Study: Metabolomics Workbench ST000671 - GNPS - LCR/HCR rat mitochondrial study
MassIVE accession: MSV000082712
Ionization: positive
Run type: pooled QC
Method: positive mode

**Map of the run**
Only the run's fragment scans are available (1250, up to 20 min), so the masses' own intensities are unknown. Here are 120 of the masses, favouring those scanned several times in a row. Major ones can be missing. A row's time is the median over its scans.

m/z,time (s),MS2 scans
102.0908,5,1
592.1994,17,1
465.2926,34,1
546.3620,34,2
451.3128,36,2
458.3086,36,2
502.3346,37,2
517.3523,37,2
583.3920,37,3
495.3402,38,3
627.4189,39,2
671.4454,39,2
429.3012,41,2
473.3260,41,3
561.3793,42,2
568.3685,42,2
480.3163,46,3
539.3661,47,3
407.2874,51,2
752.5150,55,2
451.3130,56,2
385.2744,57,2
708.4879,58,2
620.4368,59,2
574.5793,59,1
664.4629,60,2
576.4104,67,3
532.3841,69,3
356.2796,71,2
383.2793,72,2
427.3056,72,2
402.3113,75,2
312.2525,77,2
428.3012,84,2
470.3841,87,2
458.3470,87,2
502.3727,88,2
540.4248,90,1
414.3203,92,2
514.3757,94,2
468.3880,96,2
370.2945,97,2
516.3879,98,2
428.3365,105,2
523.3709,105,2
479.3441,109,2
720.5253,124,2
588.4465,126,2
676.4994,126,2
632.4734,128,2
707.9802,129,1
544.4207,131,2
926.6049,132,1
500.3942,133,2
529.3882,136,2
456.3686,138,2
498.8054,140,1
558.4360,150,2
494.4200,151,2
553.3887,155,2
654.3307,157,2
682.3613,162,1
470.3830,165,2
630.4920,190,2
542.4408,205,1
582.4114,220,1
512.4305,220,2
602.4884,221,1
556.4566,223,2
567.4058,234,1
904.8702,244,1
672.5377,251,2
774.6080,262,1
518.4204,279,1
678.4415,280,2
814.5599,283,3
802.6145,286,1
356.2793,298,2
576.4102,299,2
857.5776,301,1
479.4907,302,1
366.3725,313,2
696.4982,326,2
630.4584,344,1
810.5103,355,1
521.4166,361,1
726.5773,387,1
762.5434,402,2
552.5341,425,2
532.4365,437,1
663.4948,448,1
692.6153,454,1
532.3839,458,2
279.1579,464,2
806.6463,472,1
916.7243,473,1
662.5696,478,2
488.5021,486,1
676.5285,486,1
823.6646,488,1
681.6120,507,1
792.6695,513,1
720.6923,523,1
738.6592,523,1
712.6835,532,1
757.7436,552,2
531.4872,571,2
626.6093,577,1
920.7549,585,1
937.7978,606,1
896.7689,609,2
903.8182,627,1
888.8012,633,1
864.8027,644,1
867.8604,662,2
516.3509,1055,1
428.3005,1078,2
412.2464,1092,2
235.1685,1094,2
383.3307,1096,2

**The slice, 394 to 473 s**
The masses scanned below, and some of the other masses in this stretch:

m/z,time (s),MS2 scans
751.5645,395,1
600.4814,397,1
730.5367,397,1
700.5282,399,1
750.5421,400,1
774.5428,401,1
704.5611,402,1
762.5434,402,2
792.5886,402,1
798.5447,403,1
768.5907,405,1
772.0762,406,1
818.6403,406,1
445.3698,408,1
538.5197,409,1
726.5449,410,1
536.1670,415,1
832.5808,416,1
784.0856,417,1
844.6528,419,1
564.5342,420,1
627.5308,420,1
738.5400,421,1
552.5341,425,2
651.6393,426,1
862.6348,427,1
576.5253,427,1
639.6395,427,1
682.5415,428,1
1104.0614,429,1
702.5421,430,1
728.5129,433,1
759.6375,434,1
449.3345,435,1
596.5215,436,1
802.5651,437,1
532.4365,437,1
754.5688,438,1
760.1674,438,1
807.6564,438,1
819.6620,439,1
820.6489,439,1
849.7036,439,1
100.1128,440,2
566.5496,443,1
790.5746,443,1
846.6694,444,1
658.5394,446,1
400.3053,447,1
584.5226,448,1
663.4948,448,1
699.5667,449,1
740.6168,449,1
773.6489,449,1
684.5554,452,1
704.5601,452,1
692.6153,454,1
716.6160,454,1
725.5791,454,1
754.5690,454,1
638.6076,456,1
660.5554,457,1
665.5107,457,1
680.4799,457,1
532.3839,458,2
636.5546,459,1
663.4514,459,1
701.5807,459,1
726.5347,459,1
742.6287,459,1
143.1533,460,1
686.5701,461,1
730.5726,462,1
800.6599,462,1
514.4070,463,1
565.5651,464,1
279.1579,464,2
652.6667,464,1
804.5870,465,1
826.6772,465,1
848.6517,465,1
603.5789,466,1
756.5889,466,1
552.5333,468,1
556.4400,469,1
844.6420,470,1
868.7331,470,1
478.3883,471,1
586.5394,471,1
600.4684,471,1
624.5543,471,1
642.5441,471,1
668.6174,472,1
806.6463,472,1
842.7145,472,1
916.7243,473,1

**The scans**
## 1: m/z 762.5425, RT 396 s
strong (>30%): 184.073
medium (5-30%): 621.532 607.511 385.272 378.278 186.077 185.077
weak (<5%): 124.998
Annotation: [M+H]+ of PC O-36:7, C44H76NO7P (rule-based lipid annotation).
Peak formulas, by exact mass: 607.511 C41H67O3+ loss of C3H10NO4P; 184.073 C5H15NO4P+

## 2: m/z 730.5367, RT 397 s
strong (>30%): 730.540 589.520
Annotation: The ion is C40H77NO8P+.
Peak formulas, by exact mass: 730.540 precursor; 589.520 C38H69O4+ loss of C2H8NO4P

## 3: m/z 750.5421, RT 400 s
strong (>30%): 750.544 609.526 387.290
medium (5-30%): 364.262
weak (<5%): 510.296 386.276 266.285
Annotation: C43H77NO7P+; most likely C43H76NO7P as [M+H]+. No structure assigned.
Peak formulas, by exact mass: 750.544 precursor; 609.526 C41H69O3+ loss of C2H8NO4P; 510.296 C27H45NO6P+; 387.290 C25H39O3+; 266.285 C18H36N+

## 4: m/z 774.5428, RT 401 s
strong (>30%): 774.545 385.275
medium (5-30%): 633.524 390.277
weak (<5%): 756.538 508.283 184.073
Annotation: The ion is C45H77NO7P+. Likely class: Glycerophospholipids.
Peak formulas, by exact mass: 774.545 precursor; 633.524 C43H69O3+ loss of C2H8NO4P; 508.283 C27H43NO6P+; 385.275 C25H37O3+; 184.073 C5H15NO4P+

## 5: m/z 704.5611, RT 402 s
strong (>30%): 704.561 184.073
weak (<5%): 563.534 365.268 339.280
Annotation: [M+H]+ of PC O-31:1, C39H78NO7P (rule-based lipid annotation).
Peak formulas, by exact mass: 704.561 precursor; 365.268 C22H37O4+; 184.073 C5H15NO4P+

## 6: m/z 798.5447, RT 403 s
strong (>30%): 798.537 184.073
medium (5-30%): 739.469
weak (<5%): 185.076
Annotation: Tentative composition C45H78NNaO7P+. This ion alone may not settle the call.
Peak formulas, by exact mass: 798.537 precursor; 739.469 C42H69NaO7P+ loss of C3H9N

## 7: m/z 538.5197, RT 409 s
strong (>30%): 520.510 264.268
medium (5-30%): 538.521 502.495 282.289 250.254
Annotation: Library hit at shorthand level: Cer 18:1;O2/16:0 | C34H67NO3 | [M+H]+.
Peak formulas, by exact mass: 538.521 precursor; 520.510 C34H66NO2+ loss of H2O; 264.268 C18H34N+

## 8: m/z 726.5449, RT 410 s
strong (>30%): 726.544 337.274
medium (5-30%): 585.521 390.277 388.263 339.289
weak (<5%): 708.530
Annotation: Lipid PE O-36:4 (C41H76NO7P, [M+H]+); chains and positions are not fixed.
Peak formulas, by exact mass: 726.544 precursor; 708.530 C41H75NO6P+ loss of H2O; 585.521 C39H69O3+ loss of C2H8NO4P; 390.277 C20H41NO4P+; 339.289 C21H39O3+; 337.274 C21H37O3+

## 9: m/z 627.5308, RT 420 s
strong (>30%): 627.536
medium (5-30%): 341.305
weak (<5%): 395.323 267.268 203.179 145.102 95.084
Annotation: Low-mass fragments fit 145.102 C11H13+. Formula candidates: C39H72NaO4+ 0.10. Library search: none.

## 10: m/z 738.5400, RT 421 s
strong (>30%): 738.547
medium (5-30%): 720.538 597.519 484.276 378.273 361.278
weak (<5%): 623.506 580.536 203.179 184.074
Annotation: The ion is C42H77NO7P+.
Peak formulas, by exact mass: 738.547 precursor; 623.506 C41H67O4+; 361.278 C26H35N+•; 203.179 C15H23+; 184.074 C5H15NO4P+

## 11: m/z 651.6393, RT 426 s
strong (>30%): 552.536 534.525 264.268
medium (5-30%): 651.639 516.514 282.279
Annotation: Lipid Cer 41:2;O2 (C41H79NO3, [M+NH4]+); chains and positions are not fixed.
Peak formulas, by exact mass: 651.639 precursor; 552.536 C35H70NO3+ loss of C6H13N; 534.525 C35H68NO2+ loss of C6H15NO; 282.279 C18H36NO+; 264.268 C18H34N+

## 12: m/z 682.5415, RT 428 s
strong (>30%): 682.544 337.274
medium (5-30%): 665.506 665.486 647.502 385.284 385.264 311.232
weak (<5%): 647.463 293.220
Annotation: Tentative composition C43H72NO5+.
Peak formulas, by exact mass: 682.544 precursor; 647.502 C43H67O4+ loss of H2O + NH3; 337.274 C21H37O3+

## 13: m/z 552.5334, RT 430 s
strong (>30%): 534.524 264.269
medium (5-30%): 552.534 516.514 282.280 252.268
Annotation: Lipid: Cer 18:1;O2/17:0 (C35H69NO3, [M+H]+).
Peak formulas, by exact mass: 552.534 precursor; 534.524 C35H68NO2+ loss of H2O; 516.514 C35H66NO+ loss of 2 H2O; 282.280 C18H36NO+; 264.269 C18H34N+; 252.268 C17H34N+

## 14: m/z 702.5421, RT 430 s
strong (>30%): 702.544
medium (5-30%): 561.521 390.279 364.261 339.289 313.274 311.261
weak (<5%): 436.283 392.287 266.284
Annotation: C39H77NO7P+; most likely C39H76NO7P as [M+H]+. No structure assigned.
Peak formulas, by exact mass: 702.544 precursor; 561.521 C37H69O3+ loss of C2H8NO4P; 436.283 C21H43NO6P+; 390.279 C20H41NO4P+; 364.261 C18H39NO4P+; 339.289 C21H39O3+; 313.274 C19H37O3+; 311.261 C22H33N+•; 266.284 C18H36N+

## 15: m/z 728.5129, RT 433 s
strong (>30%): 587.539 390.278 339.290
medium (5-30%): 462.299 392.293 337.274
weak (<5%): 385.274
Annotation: Formula candidates: C40H76NO6P2+ 0.29. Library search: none.

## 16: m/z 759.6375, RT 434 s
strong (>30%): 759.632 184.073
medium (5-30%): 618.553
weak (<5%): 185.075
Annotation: Level 3: SM 38:1;O2 | C43H87N2O6P | [M+H]+.
Peak formulas, by exact mass: 759.632 precursor; 184.073 C5H15NO4P+

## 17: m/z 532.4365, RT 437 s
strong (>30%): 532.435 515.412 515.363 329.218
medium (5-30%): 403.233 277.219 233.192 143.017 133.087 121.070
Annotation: Precursor loses NH3 to 515.412. Low-mass fragments fit 133.087 C6H13O3+. Formula: undetermined. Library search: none.

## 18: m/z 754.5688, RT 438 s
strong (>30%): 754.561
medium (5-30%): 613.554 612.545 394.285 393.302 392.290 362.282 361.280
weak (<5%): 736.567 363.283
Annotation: Precursor loses C2H8NO4P to 613.554. Formula: undetermined. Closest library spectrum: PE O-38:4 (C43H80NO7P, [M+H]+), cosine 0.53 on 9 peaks; too weak to name it.

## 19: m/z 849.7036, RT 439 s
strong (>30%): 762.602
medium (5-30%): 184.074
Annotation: The ion is C47H98N2O8P+.
Peak formulas, by exact mass: 762.602 C42H85NO8P+ loss of C5H13N; 184.074 C5H15NO4P+

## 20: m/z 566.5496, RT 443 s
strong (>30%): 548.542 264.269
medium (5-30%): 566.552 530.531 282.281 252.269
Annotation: The fragments point to ceramide: Cer 18:1;O2/18:0, C36H71NO3, [M+H]+.
Peak formulas, by exact mass: 566.552 precursor; 548.542 C36H70NO2+ loss of H2O; 530.531 C36H68NO+ loss of 2 H2O; 282.281 C18H36NO+; 264.269 C18H34N+; 252.269 C17H34N+

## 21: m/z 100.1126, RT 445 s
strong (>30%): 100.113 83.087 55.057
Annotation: The ion is C6H14N+.

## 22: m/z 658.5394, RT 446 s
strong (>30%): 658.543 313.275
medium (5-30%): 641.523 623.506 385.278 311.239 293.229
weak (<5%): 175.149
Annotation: [M+NH4]+ of C41H68O5. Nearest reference: DG 16:0_22:6; the fit is partial.
Peak formulas, by exact mass: 658.543 precursor; 623.506 C41H67O4+ loss of H2O + NH3; 313.275 C19H37O3+; 311.239 C22H31O+; 175.149 C13H19+

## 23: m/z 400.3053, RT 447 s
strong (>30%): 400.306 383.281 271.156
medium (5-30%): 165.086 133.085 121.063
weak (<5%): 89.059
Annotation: Tentatively Triton X-45(n=4), CC(C)(C)CC(C)(C)c1ccc(OCCOCCOCCOCCO)cc1 or a related isomer (C22H38O5, [M+NH4]+). Likely class: Benzene and substituted derivatives.
Candidates for C22H38O5 [M+NH4]+, with the chance of each: Triton X-45(n=4), CC(C)(C)CC(C)(C)c1ccc(OCCOCCOCCOCCO)cc1 0.40; CCCCCC(C)(C)c1ccc(OCCOCCOCCOCCO)cc1 0.03; none of these 0.57
Peak formulas, by exact mass: 400.306 precursor; 383.281 C22H39O5+ loss of NH3; 271.156 C14H23O5+ loss of C8H19N

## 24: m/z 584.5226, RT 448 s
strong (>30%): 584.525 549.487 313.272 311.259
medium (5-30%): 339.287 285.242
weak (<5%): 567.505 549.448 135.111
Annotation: diacylglycerol; DG 16:0_16:1; C35H66O5; [M+NH4]+. Chain lengths come from the fragments; sn-positions and double-bond positions are open.
Peak formulas, by exact mass: 584.525 precursor; 549.487 C35H65O4+ loss of H2O + NH3; 313.272 C19H37O3+; 311.259 C19H35O3+; 285.242 C17H33O3+

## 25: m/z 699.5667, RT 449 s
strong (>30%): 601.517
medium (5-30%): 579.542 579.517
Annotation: The ion is C43H75N2O5+. This ion alone may not settle the call.
Peak formulas, by exact mass: 601.517 C39H69O4+ loss of C4H6N2O; 579.517 C40H67O2+ loss of C3H8N2O3

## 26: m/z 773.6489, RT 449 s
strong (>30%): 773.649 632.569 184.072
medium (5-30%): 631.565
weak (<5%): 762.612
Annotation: Level 3: SM 39:1;O2 | C44H89N2O6P | [M+H]+.

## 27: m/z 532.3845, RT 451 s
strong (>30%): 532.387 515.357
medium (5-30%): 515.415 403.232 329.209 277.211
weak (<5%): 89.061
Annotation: [M+NH4]+ of C28H50O8, probably CC(C)(C)CC(C)(C)c1ccc(OCCOCCOCCOCCOCCOCCOCCO)cc1.
Candidates for C28H50O8 [M+NH4]+, with the chance of each: CC(C)(C)CC(C)(C)c1ccc(OCCOCCOCCOCCOCCOCCOCCO)cc1 0.73; none of these 0.27
Peak formulas, by exact mass: 532.387 precursor; 515.357 C28H51O8+ loss of NH3; 403.232 C20H35O8+ loss of C8H19N

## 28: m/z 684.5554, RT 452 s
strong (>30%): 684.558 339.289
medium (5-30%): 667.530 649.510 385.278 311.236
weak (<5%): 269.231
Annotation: C43H74NO5+; most likely C43H70O5 as [M+NH4]+. No structure assigned. Likely class: Glycerolipids.
Peak formulas, by exact mass: 684.558 precursor; 667.530 C43H71O5+ loss of NH3; 339.289 C21H39O3+; 311.236 C22H31O+

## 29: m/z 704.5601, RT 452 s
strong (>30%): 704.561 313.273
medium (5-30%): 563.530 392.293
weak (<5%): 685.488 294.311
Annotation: Lipid PE O-34:1 (C39H78NO7P, [M+H]+); chains and positions are not fixed.
Peak formulas, by exact mass: 704.561 precursor; 392.293 C20H43NO4P+; 313.273 C19H37O3+

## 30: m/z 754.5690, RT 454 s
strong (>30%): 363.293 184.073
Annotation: The ion is C43H81NO7P+. Likely class: Glycerophospholipids. A better scan would help confirm this.
Peak formulas, by exact mass: 363.293 C26H37N+•; 184.073 C5H15NO4P+

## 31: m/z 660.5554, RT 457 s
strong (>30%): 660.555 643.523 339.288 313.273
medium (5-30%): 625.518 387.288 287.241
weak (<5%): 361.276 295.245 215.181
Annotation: diacylglycerol; DG 38:5; C41H70O5; [M+NH4]+.
Peak formulas, by exact mass: 660.555 precursor; 625.518 C41H69O4+ loss of H2O + NH3; 387.288 C25H39O3+; 339.288 C21H39O3+; 313.273 C19H37O3+

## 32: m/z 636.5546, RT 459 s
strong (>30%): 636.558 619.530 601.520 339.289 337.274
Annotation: diacylglycerol; DG 18:1_18:2; C39H70O5; [M+NH4]+.
Peak formulas, by exact mass: 636.558 precursor; 619.530 C39H71O5+ loss of NH3; 601.520 C39H69O4+ loss of H2O + NH3; 339.289 C21H39O3+; 337.274 C21H37O3+

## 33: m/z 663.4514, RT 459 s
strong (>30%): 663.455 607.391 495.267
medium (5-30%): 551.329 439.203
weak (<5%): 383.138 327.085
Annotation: C42H63O4P, seen as [M+H]+. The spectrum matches Tris(2,4-di-tert-butylphenyl)phosphate, CC(C)(C)c1ccc(OP(=O)(Oc2ccc(C(C)(C)C)cc2C(C)(C)C)Oc2ccc(C(C)(C)C)cc2C(C)(C)C)c(C(C)(C)C)c1 (MSI level 2).
Peak formulas, by exact mass: 663.455 precursor; 607.391 C38H56O4P+ loss of C4H8; 551.329 C34H48O4P+ loss of C8H16; 495.267 C30H40O4P+ loss of C12H24; 439.203 C26H32O4P+

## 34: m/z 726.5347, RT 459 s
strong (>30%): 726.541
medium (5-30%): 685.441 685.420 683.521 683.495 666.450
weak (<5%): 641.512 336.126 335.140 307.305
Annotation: Tentative composition C39H78NNaO7P+. This ion alone may not settle the call.

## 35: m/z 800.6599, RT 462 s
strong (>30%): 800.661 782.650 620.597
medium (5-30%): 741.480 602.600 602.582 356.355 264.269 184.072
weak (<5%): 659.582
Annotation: C46H90NO9+; most likely C46H89NO9 as [M+H]+. No structure assigned.
Peak formulas, by exact mass: 800.661 precursor; 782.650 C46H88NO8+ loss of H2O; 659.582 C39H79O7+ loss of C7H11NO2; 620.597 C40H78NO3+ loss of C6H12O6; 602.582 C44H74+•; 264.269 C18H34N+

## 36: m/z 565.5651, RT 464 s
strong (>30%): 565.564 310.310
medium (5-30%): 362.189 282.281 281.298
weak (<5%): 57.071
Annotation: The ion is C36H73N2O2+.
Candidates for C36H72N2O2 [M+H]+, with the chance of each: N-[2-(hexadecanoylamino)ethyl]octadecanamide, CCCCCCCCCCCCCCCCCC(=O)NCCNC(=O)CCCCCCCCCCCCCCC 0.40; 2-[1-(octadecanoylamino)ethyl]hexadecanamide, CCCCCCCCCCCCCCCCCC(=O)NC(C)C(CCCCCCCCCCCCCC)C(N)=O 0.05; N-[4-(hexadecanoylamino)butyl]hexadecanamide, CCCCCCCCCCCCCCCC(=O)NCCCCNC(=O)CCCCCCCCCCCCCCC 0.04; N-[3-(hexadecanoylamino)butyl]hexadecanamide, CCCCCCCCCCCCCCCC(=O)NCCC(C)NC(=O)CCCCCCCCCCCCCCC 0.04; none of these 0.47
Peak formulas, by exact mass: 565.564 precursor; 310.310 C20H40NO+; 282.281 C18H36NO+; 57.071 C4H9+

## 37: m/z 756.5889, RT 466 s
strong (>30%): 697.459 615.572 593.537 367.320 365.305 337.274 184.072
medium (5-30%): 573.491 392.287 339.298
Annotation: The ion is C43H83NO7P+.
Peak formulas, by exact mass: 615.572 C41H75O3+ loss of C2H8NO4P; 367.320 C23H43O3+; 365.305 C23H41O3+; 337.274 C21H37O3+

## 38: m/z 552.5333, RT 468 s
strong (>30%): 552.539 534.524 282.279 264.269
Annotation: C35H70NO3+; most likely C35H69NO3 as [M+H]+. No structure assigned.
Peak formulas, by exact mass: 552.539 precursor; 534.524 C35H68NO2+ loss of H2O; 282.279 C18H36NO+; 264.269 C18H34N+

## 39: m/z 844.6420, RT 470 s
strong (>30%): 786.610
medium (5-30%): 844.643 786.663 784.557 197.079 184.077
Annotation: Likely the lipid PS 41:0 (C47H92NO10P, [M+H-H2O]+).
Peak formulas, by exact mass: 844.643 precursor; 184.077 C12H10NO+

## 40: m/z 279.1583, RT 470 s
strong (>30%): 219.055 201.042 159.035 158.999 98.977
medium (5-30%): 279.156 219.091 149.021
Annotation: Likely calcium adduct ion: CaC10H27N2O4+.

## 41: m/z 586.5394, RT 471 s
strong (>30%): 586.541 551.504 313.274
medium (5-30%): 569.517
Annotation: Level 3: DG 16:0_16:0 | C35H68O5 | [M+NH4]+.
Peak formulas, by exact mass: 586.541 precursor; 569.517 C35H69O5+ loss of NH3; 551.504 C35H67O4+ loss of H2O + NH3; 313.274 C19H37O3+

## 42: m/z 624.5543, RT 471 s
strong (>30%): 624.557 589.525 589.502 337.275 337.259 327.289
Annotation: Fragments are those of a diacylglycerol. Mass fits DG 17:0_18:2, C38H70O5, as [M+NH4]+. Double-bond positions are not determined.
Peak formulas, by exact mass: 624.557 precursor; 337.275 C21H37O3+; 327.289 C20H39O3+

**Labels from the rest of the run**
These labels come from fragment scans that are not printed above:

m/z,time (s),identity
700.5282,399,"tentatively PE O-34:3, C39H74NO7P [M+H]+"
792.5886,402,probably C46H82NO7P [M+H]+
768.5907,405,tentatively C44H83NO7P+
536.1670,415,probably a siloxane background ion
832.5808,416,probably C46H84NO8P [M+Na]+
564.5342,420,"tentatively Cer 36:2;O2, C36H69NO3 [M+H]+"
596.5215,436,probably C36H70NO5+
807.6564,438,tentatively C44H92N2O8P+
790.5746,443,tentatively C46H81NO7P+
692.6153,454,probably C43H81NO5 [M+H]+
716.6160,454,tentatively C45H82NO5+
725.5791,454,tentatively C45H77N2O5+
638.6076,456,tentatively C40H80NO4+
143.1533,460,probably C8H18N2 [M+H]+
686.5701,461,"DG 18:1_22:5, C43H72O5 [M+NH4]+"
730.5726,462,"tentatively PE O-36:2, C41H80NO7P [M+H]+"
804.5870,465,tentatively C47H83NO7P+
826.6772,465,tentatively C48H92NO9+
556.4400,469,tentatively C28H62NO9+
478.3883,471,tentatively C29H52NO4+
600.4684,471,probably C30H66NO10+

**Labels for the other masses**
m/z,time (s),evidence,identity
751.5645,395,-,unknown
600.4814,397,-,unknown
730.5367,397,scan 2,C40H77NO8P+
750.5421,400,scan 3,probably C43H76NO7P [M+H]+
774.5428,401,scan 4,C45H77NO7P+
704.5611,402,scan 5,"PC O-31:1, C39H78NO7P [M+H]+"
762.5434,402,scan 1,"PC O-36:7, C44H76NO7P [M+H]+"
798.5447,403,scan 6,tentatively C45H78NNaO7P+
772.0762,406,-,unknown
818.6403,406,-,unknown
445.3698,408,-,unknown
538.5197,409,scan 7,"putatively Cer 18:1;O2/16:0, C34H67NO3 [M+H]+"
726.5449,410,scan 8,"PE O-36:4, C41H76NO7P [M+H]+"
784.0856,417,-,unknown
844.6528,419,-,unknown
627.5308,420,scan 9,unknown
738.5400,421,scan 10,C42H77NO7P+
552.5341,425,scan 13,"Cer 18:1;O2/17:0, C35H69NO3 [M+H]+"
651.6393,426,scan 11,"Cer 41:2;O2, C41H79NO3 [M+NH4]+"
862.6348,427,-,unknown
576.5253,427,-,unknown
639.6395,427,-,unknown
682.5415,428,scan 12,tentatively C43H72NO5+
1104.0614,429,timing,probably [2M+H]+ of the molecule that gives 552.5341 (Cer 18:1;O2/17:0)
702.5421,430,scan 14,probably C39H76NO7P [M+H]+
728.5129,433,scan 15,unknown
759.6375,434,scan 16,"SM 38:1;O2, C43H87N2O6P [M+H]+"
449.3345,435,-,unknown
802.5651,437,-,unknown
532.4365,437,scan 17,unknown
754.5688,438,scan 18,unknown
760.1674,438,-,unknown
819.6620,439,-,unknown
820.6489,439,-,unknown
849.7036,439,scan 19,C47H98N2O8P+
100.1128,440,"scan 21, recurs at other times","probably C6H14N+ (perhaps background, or a peak's tail)"
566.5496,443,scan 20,"Cer 18:1;O2/18:0, C36H71NO3 [M+H]+"
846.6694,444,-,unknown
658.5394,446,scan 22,"tentatively DG 16:0_22:6 or an isomer, C41H68O5 [M+NH4]+"
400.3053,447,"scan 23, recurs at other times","tentatively Triton X-45(n=4) or an isomer, C22H38O5 [M+NH4]+, usually a lab contaminant (perhaps background, or a peak's tail)"
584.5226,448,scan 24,"DG 16:0_16:1, C35H66O5 [M+NH4]+"
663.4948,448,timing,probably [M+Na]+ of the molecule that gives 658.5394 (tentatively DG 16:0_22:6 or an isomer)
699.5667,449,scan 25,probably C43H75N2O5+
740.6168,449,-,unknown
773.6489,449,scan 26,"SM 39:1;O2, C44H89N2O6P [M+H]+"
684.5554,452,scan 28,probably C43H70O5 [M+NH4]+
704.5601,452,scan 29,"PE O-34:1, C39H78NO7P [M+H]+"
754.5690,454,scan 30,probably C43H81NO7P+
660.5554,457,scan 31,"DG 38:5, C41H70O5 [M+NH4]+"
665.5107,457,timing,probably [M+Na]+ of the molecule that gives 660.5554 (DG 38:5)
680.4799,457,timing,"probably [M+NH4]+ of the molecule that gives 663.4514 (putatively Tris(2,4-di-tert-butylphenyl)phosphate), usually a lab contaminant"
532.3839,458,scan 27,"likely CC(C)(C)CC(C)(C)c1ccc(OCCOCCOCCOCCOCCOCCOCCO)cc1, C28H50O8 [M+NH4]+, usually a lab contaminant"
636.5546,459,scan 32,"DG 18:1_18:2, C39H70O5 [M+NH4]+"
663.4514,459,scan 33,"putatively Tris(2,4-di-tert-butylphenyl)phosphate, C42H63O4P [M+H]+, usually a lab contaminant"
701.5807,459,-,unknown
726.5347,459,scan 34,tentatively C39H78NNaO7P+
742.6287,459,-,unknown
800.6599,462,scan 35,probably C46H89NO9 [M+H]+
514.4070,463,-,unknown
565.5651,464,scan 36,C36H73N2O2+
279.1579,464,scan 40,probably a calcium adduct ion
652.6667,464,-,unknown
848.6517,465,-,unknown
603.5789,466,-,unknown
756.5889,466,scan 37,C43H83NO7P+
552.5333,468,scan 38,probably C35H69NO3 [M+H]+
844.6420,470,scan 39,"likely PS 41:0, C47H92NO10P [M+H-H2O]+"
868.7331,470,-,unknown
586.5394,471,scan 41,"DG 16:0_16:0, C35H68O5 [M+NH4]+"
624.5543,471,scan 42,"DG 17:0_18:2, C38H70O5 [M+NH4]+"
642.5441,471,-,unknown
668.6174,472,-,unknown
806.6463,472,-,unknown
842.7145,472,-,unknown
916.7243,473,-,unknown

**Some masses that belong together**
- At 425 s, 2 masses probably come from one molecule, Cer 18:1;O2/17:0 (C35H69NO3): 552.5341 [M+H]+ and 1104.0614 [2M+H]+.
- At 446 s, 2 masses probably come from one molecule, tentatively DG 16:0_22:6 or an isomer (C41H68O5): 658.5394 [M+NH4]+ and 663.4948 [M+Na]+.
- At 457 s, 2 masses probably come from one molecule, DG 38:5 (C41H70O5): 660.5554 [M+NH4]+ and 665.5107 [M+Na]+.
- At 459 s, 2 masses probably come from one molecule, putatively Tris(2,4-di-tert-butylphenyl)phosphate (C42H63O4P), usually a lab contaminant: 663.4514 [M+H]+ and 680.4799 [M+NH4]+.